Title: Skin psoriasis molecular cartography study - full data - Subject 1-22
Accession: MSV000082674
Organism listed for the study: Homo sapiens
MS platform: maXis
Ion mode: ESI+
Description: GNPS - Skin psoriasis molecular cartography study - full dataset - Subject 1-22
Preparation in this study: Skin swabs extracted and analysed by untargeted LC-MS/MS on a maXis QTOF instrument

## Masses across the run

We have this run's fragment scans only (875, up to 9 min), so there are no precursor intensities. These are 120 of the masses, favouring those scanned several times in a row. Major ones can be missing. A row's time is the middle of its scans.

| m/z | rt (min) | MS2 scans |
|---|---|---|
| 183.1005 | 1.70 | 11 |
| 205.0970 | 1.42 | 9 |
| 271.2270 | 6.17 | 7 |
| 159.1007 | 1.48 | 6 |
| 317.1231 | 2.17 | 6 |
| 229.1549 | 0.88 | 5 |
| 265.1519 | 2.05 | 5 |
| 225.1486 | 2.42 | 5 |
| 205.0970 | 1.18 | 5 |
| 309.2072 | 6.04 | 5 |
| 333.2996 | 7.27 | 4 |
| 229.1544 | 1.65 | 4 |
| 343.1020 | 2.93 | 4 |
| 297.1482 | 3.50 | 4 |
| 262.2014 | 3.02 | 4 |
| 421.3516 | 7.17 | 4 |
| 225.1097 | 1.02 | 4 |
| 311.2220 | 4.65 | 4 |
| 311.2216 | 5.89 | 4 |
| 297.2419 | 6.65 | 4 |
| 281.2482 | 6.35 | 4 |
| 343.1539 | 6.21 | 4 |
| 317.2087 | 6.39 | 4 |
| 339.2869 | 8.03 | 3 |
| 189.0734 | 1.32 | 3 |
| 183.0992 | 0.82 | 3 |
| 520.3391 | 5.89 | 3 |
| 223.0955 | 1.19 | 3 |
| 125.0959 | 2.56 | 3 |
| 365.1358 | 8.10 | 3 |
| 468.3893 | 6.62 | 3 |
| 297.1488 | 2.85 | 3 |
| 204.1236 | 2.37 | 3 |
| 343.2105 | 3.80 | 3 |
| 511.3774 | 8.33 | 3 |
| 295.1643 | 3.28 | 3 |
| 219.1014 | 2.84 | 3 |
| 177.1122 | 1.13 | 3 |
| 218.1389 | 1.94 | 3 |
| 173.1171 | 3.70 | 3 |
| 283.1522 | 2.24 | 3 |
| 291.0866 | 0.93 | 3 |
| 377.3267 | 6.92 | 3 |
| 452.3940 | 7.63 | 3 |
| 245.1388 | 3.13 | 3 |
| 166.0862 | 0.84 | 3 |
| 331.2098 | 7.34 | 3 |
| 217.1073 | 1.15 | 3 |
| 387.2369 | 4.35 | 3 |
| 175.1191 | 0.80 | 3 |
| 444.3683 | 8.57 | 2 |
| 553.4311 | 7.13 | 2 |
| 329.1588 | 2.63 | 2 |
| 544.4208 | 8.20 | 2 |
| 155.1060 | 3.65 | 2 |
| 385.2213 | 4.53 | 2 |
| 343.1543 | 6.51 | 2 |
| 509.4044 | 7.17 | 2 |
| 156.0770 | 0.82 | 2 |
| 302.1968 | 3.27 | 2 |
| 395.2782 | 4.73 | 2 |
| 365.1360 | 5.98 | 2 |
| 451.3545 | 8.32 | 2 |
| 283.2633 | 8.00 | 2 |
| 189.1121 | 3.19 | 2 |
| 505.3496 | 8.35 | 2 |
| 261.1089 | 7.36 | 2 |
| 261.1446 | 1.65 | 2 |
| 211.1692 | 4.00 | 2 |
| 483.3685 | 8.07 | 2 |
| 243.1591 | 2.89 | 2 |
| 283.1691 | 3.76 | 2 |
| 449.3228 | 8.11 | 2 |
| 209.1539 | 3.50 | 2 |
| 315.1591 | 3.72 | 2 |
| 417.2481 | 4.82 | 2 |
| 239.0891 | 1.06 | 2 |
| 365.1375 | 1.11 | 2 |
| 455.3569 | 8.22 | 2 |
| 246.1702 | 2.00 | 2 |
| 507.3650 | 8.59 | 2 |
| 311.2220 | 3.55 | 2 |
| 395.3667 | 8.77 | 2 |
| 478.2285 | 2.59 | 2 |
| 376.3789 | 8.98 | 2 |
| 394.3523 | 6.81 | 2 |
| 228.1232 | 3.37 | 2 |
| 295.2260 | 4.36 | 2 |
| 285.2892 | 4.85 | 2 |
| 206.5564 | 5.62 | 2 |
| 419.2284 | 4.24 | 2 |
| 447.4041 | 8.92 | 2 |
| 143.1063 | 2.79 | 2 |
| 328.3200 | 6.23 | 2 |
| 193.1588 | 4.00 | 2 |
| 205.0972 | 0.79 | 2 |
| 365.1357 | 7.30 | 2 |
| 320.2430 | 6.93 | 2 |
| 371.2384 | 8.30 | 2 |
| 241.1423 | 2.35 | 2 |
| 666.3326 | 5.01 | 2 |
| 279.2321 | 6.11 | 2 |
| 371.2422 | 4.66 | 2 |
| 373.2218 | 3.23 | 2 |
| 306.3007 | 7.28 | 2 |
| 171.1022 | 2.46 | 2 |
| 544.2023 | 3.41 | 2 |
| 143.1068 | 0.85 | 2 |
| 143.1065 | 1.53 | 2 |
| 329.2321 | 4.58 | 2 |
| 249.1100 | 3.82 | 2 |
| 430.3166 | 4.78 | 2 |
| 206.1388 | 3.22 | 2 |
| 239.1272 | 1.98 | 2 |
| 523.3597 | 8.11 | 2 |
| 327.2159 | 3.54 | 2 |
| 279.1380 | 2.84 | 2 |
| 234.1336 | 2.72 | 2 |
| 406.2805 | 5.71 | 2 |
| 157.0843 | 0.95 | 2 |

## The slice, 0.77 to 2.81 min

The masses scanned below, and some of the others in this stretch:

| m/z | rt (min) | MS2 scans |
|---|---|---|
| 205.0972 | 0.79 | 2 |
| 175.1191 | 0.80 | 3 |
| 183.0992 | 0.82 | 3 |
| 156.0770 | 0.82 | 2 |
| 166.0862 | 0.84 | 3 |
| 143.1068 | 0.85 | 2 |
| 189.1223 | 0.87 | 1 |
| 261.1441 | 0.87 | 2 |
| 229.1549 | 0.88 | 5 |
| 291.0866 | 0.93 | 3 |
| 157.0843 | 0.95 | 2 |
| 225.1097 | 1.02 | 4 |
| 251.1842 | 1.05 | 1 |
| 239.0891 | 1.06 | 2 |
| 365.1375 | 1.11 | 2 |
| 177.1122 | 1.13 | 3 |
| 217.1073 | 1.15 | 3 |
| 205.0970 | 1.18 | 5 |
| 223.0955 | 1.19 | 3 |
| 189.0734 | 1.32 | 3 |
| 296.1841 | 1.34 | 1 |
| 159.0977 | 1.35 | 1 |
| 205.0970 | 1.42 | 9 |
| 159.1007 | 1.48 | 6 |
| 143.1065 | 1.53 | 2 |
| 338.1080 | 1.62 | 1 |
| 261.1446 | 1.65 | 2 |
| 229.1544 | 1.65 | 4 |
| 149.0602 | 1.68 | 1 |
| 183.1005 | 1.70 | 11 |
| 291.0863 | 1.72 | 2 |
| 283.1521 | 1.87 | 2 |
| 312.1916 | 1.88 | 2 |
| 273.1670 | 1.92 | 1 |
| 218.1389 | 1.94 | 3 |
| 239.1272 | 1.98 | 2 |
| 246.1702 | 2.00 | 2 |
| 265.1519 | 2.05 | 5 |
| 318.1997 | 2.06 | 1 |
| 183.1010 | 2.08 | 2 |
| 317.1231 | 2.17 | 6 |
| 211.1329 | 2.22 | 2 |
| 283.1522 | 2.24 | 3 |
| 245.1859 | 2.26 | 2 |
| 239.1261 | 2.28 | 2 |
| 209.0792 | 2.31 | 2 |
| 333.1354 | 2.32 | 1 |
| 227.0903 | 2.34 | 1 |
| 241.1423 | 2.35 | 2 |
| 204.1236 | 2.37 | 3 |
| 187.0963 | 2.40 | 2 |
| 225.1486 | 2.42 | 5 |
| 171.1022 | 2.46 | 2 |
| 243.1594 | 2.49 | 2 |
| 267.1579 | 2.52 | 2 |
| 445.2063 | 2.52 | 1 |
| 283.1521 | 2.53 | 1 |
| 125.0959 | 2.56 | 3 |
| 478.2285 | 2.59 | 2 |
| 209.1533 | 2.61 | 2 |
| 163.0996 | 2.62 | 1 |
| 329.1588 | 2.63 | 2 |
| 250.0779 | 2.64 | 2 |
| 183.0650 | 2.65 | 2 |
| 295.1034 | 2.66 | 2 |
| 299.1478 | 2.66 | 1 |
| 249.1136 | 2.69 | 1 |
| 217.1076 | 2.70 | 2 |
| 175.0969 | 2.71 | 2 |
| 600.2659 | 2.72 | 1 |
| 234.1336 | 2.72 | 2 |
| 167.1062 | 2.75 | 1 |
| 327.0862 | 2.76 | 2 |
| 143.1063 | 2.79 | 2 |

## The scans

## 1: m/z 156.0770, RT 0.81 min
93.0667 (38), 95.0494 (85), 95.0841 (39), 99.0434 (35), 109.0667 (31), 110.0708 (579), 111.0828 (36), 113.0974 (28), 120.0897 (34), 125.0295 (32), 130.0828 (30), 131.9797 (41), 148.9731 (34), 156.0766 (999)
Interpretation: Likely formula C6H9N3O2 ([M+H]+, ion C6H10N3O2+). Confidence 0.97.
Candidates for C6H9N3O2 [M+H]+, with the chance of each:
  histidine, NC(Cc1c[nH]cn1)C(=O)O (0.12)
  Cc1ncc(N)n1CC(=O)O (in silico) (0.10)
  something else (0.78)
Assigned peaks:
  156.0766 C6H10N3O2+ (precursor)
  110.0708 C5H8N3+ (CH2O2 lost)
  99.0434 C5H7O2+ (CH3N3 lost)

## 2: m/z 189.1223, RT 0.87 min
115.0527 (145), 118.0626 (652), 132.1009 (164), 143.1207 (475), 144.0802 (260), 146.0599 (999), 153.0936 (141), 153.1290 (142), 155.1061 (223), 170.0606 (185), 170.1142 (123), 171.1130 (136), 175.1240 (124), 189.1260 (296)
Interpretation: Ion formula probably C8H17N2O3+.

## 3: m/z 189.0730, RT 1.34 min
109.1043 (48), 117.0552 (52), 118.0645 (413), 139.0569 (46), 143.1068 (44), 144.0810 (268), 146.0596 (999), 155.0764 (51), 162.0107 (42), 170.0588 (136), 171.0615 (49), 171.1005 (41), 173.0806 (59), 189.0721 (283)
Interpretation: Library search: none. Formula: undetermined.

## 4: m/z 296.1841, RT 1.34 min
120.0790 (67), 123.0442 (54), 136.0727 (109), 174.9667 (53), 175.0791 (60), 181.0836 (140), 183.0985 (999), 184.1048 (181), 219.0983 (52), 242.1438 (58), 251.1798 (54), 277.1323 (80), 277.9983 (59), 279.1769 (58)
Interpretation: Ion formula probably C16H26NO4+. A better scan would help confirm this. Some main peaks are unassigned, so the spectrum may be mixed.

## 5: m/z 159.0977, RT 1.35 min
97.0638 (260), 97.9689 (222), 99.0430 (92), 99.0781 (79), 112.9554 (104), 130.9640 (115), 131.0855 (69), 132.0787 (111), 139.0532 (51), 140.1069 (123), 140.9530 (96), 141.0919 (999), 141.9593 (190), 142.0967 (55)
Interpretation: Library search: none. Formula: undetermined.

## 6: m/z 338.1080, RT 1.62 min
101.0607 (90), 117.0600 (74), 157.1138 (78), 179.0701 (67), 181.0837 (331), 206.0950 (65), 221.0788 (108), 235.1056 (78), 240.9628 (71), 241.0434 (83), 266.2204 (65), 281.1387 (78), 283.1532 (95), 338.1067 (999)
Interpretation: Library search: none. Formula: undetermined. Fragments with one fitting formula: 101.0607 C5H9O2+.

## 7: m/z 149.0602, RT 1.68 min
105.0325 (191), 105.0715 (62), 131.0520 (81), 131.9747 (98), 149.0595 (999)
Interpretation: Likely formula C9H8O2 ([M+H]+, ion C9H9O2+).

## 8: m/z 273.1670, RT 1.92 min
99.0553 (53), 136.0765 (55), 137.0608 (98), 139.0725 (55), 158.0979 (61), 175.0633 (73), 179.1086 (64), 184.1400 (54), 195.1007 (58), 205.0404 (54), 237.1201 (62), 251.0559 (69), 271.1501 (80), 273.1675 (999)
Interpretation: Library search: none. Formula: undetermined. Fragments with one fitting formula: 99.0553 C4H7N2O+.

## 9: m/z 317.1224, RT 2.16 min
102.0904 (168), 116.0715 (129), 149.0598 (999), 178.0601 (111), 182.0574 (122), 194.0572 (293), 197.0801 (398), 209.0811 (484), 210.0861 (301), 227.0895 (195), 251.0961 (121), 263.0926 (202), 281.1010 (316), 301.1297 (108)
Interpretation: Likely formula C14H20O8 ([M+H]+, ion C14H21O8+). Confidence 0.85.
Assigned peaks:
  281.1010 C14H17O6+ (2 H2O lost)
  263.0926 C14H15O5+ (3 H2O lost)
  227.0895 C11H15O5+ (C3H6O3 lost)
  209.0811 C11H13O4+
  197.0801 C10H13O4+
  194.0572 C10H10O4+•
  182.0574 C9H10O4+•
  149.0598 C9H9O2+

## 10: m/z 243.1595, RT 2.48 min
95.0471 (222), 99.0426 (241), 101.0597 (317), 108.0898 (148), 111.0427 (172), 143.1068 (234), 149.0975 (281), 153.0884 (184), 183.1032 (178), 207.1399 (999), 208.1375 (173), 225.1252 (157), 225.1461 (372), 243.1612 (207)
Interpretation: The ion is C13H23O4+. A better scan would help confirm this.

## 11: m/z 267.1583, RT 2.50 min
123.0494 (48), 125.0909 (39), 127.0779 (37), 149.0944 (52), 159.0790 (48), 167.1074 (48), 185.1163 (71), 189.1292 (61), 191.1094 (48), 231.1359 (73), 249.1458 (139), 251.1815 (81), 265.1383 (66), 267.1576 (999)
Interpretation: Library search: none. Formula: undetermined. Precursor loses 2 H2O to 231.1359.

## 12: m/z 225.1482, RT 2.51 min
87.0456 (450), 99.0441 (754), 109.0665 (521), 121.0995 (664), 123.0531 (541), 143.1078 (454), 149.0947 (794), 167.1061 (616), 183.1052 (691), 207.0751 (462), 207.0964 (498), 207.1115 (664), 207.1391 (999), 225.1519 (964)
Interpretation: The ion is C13H21O3+.

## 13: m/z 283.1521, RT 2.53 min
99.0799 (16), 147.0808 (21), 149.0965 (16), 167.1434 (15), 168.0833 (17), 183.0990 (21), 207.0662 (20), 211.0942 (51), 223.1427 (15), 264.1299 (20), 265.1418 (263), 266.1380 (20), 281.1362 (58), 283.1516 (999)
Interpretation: Ion formula probably C15H23O5+. A better scan would help confirm this. Confidence 0.75.
Candidates for C15H22O5 [M+H]+, with the chance of each:
  CCC1(C)C=C2C(=O)C(C)(C)C(=O)C(C)(C)C2(O)OO1 (0.07)
  COC12OOC(C)(C)C=C1C(=O)C(C)(C)C(=O)C2(C)C (0.05)
  CC1CC(=O)C2=C1C(O)C1(C(C)C)OOC2(C)CC1O (0.04)
  something else (0.84)
Assigned peaks:
  283.1516 C15H23O5+ (precursor)
  265.1418 C15H21O4+ (H2O lost)
  167.1434 C11H19O+
  149.0965 C10H13O+
  147.0808 C10H11O+
  99.0799 C6H11O+

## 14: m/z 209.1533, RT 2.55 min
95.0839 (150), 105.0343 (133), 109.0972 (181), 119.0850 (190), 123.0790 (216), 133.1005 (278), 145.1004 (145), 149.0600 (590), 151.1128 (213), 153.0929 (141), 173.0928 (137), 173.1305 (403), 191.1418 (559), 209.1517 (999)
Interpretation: The ion is C13H21O2+.

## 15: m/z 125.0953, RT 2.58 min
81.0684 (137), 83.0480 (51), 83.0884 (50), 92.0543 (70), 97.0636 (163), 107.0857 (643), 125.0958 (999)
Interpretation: Likely formula C8H12O ([M+H]+, ion C8H13O+). A better scan would help confirm this. Confidence 0.85.
Candidates for C8H12O [M+H]+, with the chance of each:
  2,3-Dimethyl-2-cyclohexen-1-one, CC1=C(C)C(=O)CCC1 (0.25)
  3,5,5-trimethyl-2-cyclopenten-1-one, CC1=CC(=O)C(C)(C)C1 (0.07)
  4,6-dimethylcyclohex-3-en-1-one, CC1=CCC(=O)C(C)C1 (0.05)
  something else (0.63)
Assigned peaks:
  125.0958 C8H13O+ (precursor)
  107.0857 C8H11+ (H2O lost)
  97.0636 C6H9O+ (C2H4 lost)
  83.0480 C5H7O+ (C3H6 lost)

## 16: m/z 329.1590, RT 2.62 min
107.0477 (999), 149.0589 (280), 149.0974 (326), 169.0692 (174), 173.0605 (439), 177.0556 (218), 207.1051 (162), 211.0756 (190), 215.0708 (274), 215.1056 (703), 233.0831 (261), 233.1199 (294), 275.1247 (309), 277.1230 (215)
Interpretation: Ion formula probably C16H25O7+. A better scan would help confirm this.

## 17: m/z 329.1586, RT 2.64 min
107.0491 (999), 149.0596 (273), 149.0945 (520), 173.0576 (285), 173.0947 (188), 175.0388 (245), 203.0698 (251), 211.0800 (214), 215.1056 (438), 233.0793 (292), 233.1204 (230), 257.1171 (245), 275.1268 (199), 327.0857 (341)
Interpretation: Ion formula probably C16H25O7+. Confidence 0.69.
Candidates for C16H24O7 [M+H]+, with the chance of each:
  Rhododendrin, CC(CCc1ccc(O)cc1)OC1OC(CO)C(O)C(O)C1O (0.24)
  CC(CCc1ccc(O)cc1)OC1C(CO)OC(O)C(O)C1O (0.03)
  something else (0.73)
Assigned peaks:
  275.1268 C16H19O4+ (3 H2O lost)
  257.1171 C16H17O3+
  233.0793 C13H13O4+
  215.1056 C14H15O2+
  211.0800 C7H15O7+
  175.0388 C10H7O3+
  173.0947 C12H13O+
  149.0596 C9H9O2+
  107.0491 C7H7O+

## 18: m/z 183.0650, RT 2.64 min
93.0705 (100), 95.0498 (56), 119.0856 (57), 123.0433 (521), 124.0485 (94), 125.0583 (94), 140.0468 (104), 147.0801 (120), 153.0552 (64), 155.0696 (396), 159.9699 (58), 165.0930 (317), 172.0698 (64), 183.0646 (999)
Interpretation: Likely formula C9H10O4 ([M+H]+, ion C9H11O4+). Confidence 0.90.
Candidates for C9H10O4 [M+H]+, with the chance of each:
  Syringaldehyde, COc1cc(C=O)cc(OC)c1O (0.10)
  2-hydroxy-4,6-dimethoxybenzaldehyde, COc1cc(O)c(C=O)c(OC)c1 (0.04)
  something else (0.86)
Assigned peaks:
  183.0646 C9H11O4+ (precursor)
  155.0696 C8H11O3+ (CO lost)
  153.0552 C8H9O3+ (CH2O lost)
  140.0468 C7H8O3+•
  123.0433 C7H7O2+ (C2H4O2 lost)
  95.0498 C6H7O+ (C3H4O3 lost)
  93.0705 C7H9+ (C2H2O4 lost)

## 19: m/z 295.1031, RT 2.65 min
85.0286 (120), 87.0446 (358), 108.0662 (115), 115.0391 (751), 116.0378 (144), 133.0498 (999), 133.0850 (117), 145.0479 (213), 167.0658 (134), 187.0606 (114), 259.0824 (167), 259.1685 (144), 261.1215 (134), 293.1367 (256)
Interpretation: The ion is C11H19O9+. A better scan would help confirm this. Confidence 0.92.
Assigned peaks:
  259.0824 C11H15O7+ (2 H2O lost)
  187.0606 C8H11O5+
  133.0850 C6H13O3+
  133.0498 C5H9O4+
  115.0391 C5H7O3+
  87.0446 C4H7O2+
  85.0286 C4H5O2+

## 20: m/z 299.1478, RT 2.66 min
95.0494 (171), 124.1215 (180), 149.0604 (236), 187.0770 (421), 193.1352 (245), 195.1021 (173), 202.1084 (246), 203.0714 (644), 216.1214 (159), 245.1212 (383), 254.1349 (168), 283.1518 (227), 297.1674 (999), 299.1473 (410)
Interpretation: The ion is C15H23O6+. A better scan would help confirm this.

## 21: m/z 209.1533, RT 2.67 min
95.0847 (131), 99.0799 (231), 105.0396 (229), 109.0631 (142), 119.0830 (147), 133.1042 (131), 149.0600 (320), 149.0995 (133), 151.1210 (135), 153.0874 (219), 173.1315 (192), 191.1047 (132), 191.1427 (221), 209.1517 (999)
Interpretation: The ion is C13H21O2+.

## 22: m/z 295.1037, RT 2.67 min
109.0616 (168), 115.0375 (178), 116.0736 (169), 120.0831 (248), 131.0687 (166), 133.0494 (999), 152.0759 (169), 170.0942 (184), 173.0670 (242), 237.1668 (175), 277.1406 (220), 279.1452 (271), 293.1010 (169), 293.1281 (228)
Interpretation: Ion formula probably C11H19O9+. A better scan would help confirm this. Some main peaks are unassigned, so the spectrum may be mixed.

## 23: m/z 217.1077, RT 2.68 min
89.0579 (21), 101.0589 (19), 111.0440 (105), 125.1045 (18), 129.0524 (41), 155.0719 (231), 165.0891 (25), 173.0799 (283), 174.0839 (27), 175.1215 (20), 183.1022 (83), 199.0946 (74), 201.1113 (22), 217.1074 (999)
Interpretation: The ion is C10H17O5+. A better scan would help confirm this.

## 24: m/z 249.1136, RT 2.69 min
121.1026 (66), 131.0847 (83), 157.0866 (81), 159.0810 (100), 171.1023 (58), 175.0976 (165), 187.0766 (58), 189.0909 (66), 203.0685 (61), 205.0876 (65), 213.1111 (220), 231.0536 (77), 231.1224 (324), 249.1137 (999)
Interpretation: Ion formula probably C14H17O4+. A better scan would help confirm this.

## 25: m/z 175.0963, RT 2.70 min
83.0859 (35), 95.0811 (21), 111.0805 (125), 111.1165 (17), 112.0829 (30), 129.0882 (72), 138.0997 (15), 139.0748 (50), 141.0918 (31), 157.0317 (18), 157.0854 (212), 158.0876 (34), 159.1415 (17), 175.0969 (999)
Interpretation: [M+H]+ of C8H14O4, probably Suberic acid, O=C(O)CCCCCCC(=O)O. A better scan would help confirm this. Confidence 0.73.
Candidates for C8H14O4 [M+H]+, with the chance of each:
  Suberic acid, O=C(O)CCCCCCC(=O)O (0.73)
  something else (0.27)
Assigned peaks:
  175.0969 C8H15O4+ (precursor)
  157.0854 C8H13O3+ (H2O lost)
  139.0748 C8H11O2+ (2 H2O lost)
  111.0805 C7H11O+ (CH2O2 + H2O lost)
  83.0859 C6H11+ (C2H4O4 lost)

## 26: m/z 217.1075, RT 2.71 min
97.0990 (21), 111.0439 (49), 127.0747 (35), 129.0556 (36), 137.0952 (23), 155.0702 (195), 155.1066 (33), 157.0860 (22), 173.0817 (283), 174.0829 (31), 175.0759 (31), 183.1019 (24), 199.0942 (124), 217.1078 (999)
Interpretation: Ion formula probably C10H17O5+. Confidence 0.63.
Assigned peaks:
  217.1078 C10H17O5+ (precursor)
  173.0817 C8H13O4+ (C2H4O lost)
  157.0860 C8H13O3+ (C2H4O2 lost)
  155.1066 C9H15O2+ (CH2O3 lost)
  155.0702 C8H11O3+ (C2H6O2 lost)
  137.0952 C9H13O+ (CH4O4 lost)
  129.0556 C6H9O3+ (C4H8O2 lost)
  127.0747 C7H11O2+ (C3H6O3 lost)
  111.0439 C6H7O2+

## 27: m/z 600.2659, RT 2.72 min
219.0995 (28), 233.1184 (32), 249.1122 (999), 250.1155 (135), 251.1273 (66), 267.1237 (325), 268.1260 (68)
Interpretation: [M+NH4]+ of C28H38O13; a weak lead is Lyoniresinol 9'-glucoside, COc1cc(C2c3c(cc(OC)c(O)c3OC)CC(CO)C2COC2OC(CO)C(O)C(O)C2O)cc(OC)c1O or something close to it. Confidence 0.57. Class: Lignan glycosides.
Assigned peaks:
  267.1237 C14H19O5+
  251.1273 C14H19O4+
  249.1122 C14H17O4+

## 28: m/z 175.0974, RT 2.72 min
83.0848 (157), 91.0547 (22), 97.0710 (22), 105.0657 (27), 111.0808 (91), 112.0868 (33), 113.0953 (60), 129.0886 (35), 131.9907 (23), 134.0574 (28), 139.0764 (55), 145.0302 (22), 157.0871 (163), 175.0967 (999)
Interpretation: The ion is C8H15O4+. A better scan would help confirm this. Confidence 0.97.
Assigned peaks:
  175.0967 C8H15O4+ (precursor)
  139.0764 C8H11O2+ (2 H2O lost)
  113.0953 C7H13O+ (CH2O3 lost)
  111.0808 C7H11O+ (CH2O2 + H2O lost)
  91.0547 C7H7+
  83.0848 C6H11+ (C2H4O4 lost)

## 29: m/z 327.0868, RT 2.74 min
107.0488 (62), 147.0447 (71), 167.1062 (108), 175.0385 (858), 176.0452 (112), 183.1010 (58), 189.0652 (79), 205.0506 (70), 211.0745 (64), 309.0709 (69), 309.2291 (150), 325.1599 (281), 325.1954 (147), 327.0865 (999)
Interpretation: Ion formula probably C18H15O6+. Confidence 0.81.
Assigned peaks:
  327.0865 C18H15O6+ (precursor)
  211.0745 C14H11O2+
  205.0506 C11H9O4+
  176.0452 C10H8O3+•
  175.0385 C10H7O3+
  147.0447 C9H7O2+
  107.0488 C7H7O+

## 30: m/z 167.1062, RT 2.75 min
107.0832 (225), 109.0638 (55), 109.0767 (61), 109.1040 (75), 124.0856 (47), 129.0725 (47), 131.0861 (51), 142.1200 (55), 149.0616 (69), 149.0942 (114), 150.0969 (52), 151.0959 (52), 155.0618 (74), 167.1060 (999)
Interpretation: Likely formula C10H14O2 ([M+H]+, ion C10H15O2+).

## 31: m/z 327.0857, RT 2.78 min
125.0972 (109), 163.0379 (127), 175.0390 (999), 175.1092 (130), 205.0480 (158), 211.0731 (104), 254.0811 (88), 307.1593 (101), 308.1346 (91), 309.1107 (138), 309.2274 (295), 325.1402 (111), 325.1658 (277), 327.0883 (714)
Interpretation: Ion formula probably C18H15O6+. Confidence 0.82.
Assigned peaks:
  327.0883 C18H15O6+ (precursor)
  205.0480 C11H9O4+
  175.0390 C10H7O3+
  163.0379 C9H7O3+

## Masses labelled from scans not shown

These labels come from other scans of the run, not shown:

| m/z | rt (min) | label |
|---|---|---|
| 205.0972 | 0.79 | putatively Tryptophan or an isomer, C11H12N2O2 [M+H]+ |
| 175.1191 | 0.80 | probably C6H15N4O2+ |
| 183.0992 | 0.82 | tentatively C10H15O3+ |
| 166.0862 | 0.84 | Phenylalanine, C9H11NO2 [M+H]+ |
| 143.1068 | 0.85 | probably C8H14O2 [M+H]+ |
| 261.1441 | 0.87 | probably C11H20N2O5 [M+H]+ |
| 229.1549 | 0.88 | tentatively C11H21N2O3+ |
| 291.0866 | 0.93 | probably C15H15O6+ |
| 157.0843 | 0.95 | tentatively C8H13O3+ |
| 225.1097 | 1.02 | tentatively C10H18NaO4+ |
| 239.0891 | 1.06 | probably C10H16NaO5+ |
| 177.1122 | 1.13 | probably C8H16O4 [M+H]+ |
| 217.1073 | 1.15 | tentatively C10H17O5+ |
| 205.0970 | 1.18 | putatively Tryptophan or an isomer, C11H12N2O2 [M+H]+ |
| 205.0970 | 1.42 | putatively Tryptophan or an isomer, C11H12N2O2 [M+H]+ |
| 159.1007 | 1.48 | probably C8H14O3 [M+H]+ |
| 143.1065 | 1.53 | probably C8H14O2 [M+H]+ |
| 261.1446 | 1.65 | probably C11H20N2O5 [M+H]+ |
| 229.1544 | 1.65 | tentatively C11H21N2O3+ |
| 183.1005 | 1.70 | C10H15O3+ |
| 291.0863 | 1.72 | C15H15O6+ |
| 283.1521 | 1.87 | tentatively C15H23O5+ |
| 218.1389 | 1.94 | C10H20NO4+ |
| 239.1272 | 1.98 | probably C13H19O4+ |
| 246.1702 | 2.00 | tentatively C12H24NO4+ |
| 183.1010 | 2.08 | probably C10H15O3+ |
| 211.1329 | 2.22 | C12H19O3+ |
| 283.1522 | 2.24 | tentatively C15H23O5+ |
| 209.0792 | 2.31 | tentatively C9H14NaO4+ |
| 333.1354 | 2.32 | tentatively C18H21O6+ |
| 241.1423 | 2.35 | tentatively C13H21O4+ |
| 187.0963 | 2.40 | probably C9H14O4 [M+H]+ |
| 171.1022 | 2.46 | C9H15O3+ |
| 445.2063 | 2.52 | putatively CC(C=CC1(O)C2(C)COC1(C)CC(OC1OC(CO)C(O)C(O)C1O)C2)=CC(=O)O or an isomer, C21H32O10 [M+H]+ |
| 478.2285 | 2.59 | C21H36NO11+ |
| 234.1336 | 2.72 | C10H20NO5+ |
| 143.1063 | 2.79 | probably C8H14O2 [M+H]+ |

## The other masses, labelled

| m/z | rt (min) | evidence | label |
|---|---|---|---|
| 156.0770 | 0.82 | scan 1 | probably C6H9N3O2 [M+H]+ |
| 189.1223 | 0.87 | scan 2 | tentatively C8H17N2O3+ |
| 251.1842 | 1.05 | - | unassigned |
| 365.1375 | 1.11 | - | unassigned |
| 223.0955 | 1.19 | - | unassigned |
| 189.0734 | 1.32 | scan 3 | unassigned |
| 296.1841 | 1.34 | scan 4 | tentatively C16H26NO4+ (the spectrum may be mixed) |
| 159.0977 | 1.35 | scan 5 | unassigned |
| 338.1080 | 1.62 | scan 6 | unassigned |
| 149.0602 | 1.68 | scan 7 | probably C9H8O2 [M+H]+ |
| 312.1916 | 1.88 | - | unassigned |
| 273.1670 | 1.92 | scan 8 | unassigned |
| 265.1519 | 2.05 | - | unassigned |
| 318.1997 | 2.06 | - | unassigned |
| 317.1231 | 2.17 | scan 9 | probably C14H20O8 [M+H]+ |
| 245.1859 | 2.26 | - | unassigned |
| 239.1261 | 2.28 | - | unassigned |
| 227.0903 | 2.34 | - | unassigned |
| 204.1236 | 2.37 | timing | probably [M+NH4]+ of the molecule that gives 187.0963 (C9H14O4) |
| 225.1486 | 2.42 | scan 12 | probably C13H21O3+ |
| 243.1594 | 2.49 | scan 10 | probably C13H23O4+ |
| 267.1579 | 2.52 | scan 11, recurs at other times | unassigned (perhaps background, or a peak's tail) |
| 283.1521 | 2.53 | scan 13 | tentatively C15H23O5+ |
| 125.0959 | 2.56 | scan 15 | probably C8H12O [M+H]+ |
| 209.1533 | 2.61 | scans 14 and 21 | probably C13H21O2+ |
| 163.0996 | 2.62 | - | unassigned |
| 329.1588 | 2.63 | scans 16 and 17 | tentatively C16H25O7+ |
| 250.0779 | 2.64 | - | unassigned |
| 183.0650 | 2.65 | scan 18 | probably C9H10O4 [M+H]+ |
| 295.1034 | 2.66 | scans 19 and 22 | probably C11H19O9+ |
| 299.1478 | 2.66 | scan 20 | probably C15H23O6+ |
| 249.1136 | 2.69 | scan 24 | tentatively C14H17O4+ |
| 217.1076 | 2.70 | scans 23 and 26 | probably C10H17O5+ |
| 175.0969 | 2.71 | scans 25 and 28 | likely Suberic acid, C8H14O4 [M+H]+ |
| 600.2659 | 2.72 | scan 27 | tentatively Lyoniresinol 9'-glucoside or an isomer, C28H38O13 [M+NH4]+ |
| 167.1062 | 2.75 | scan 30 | probably C10H14O2 [M+H]+ |
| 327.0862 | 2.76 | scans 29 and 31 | tentatively C18H15O6+ |

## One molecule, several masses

- At 2.40 min, 2 masses probably come from one molecule, C9H14O4: 187.0963 [M+H]+ and 204.1236 [M+NH4]+.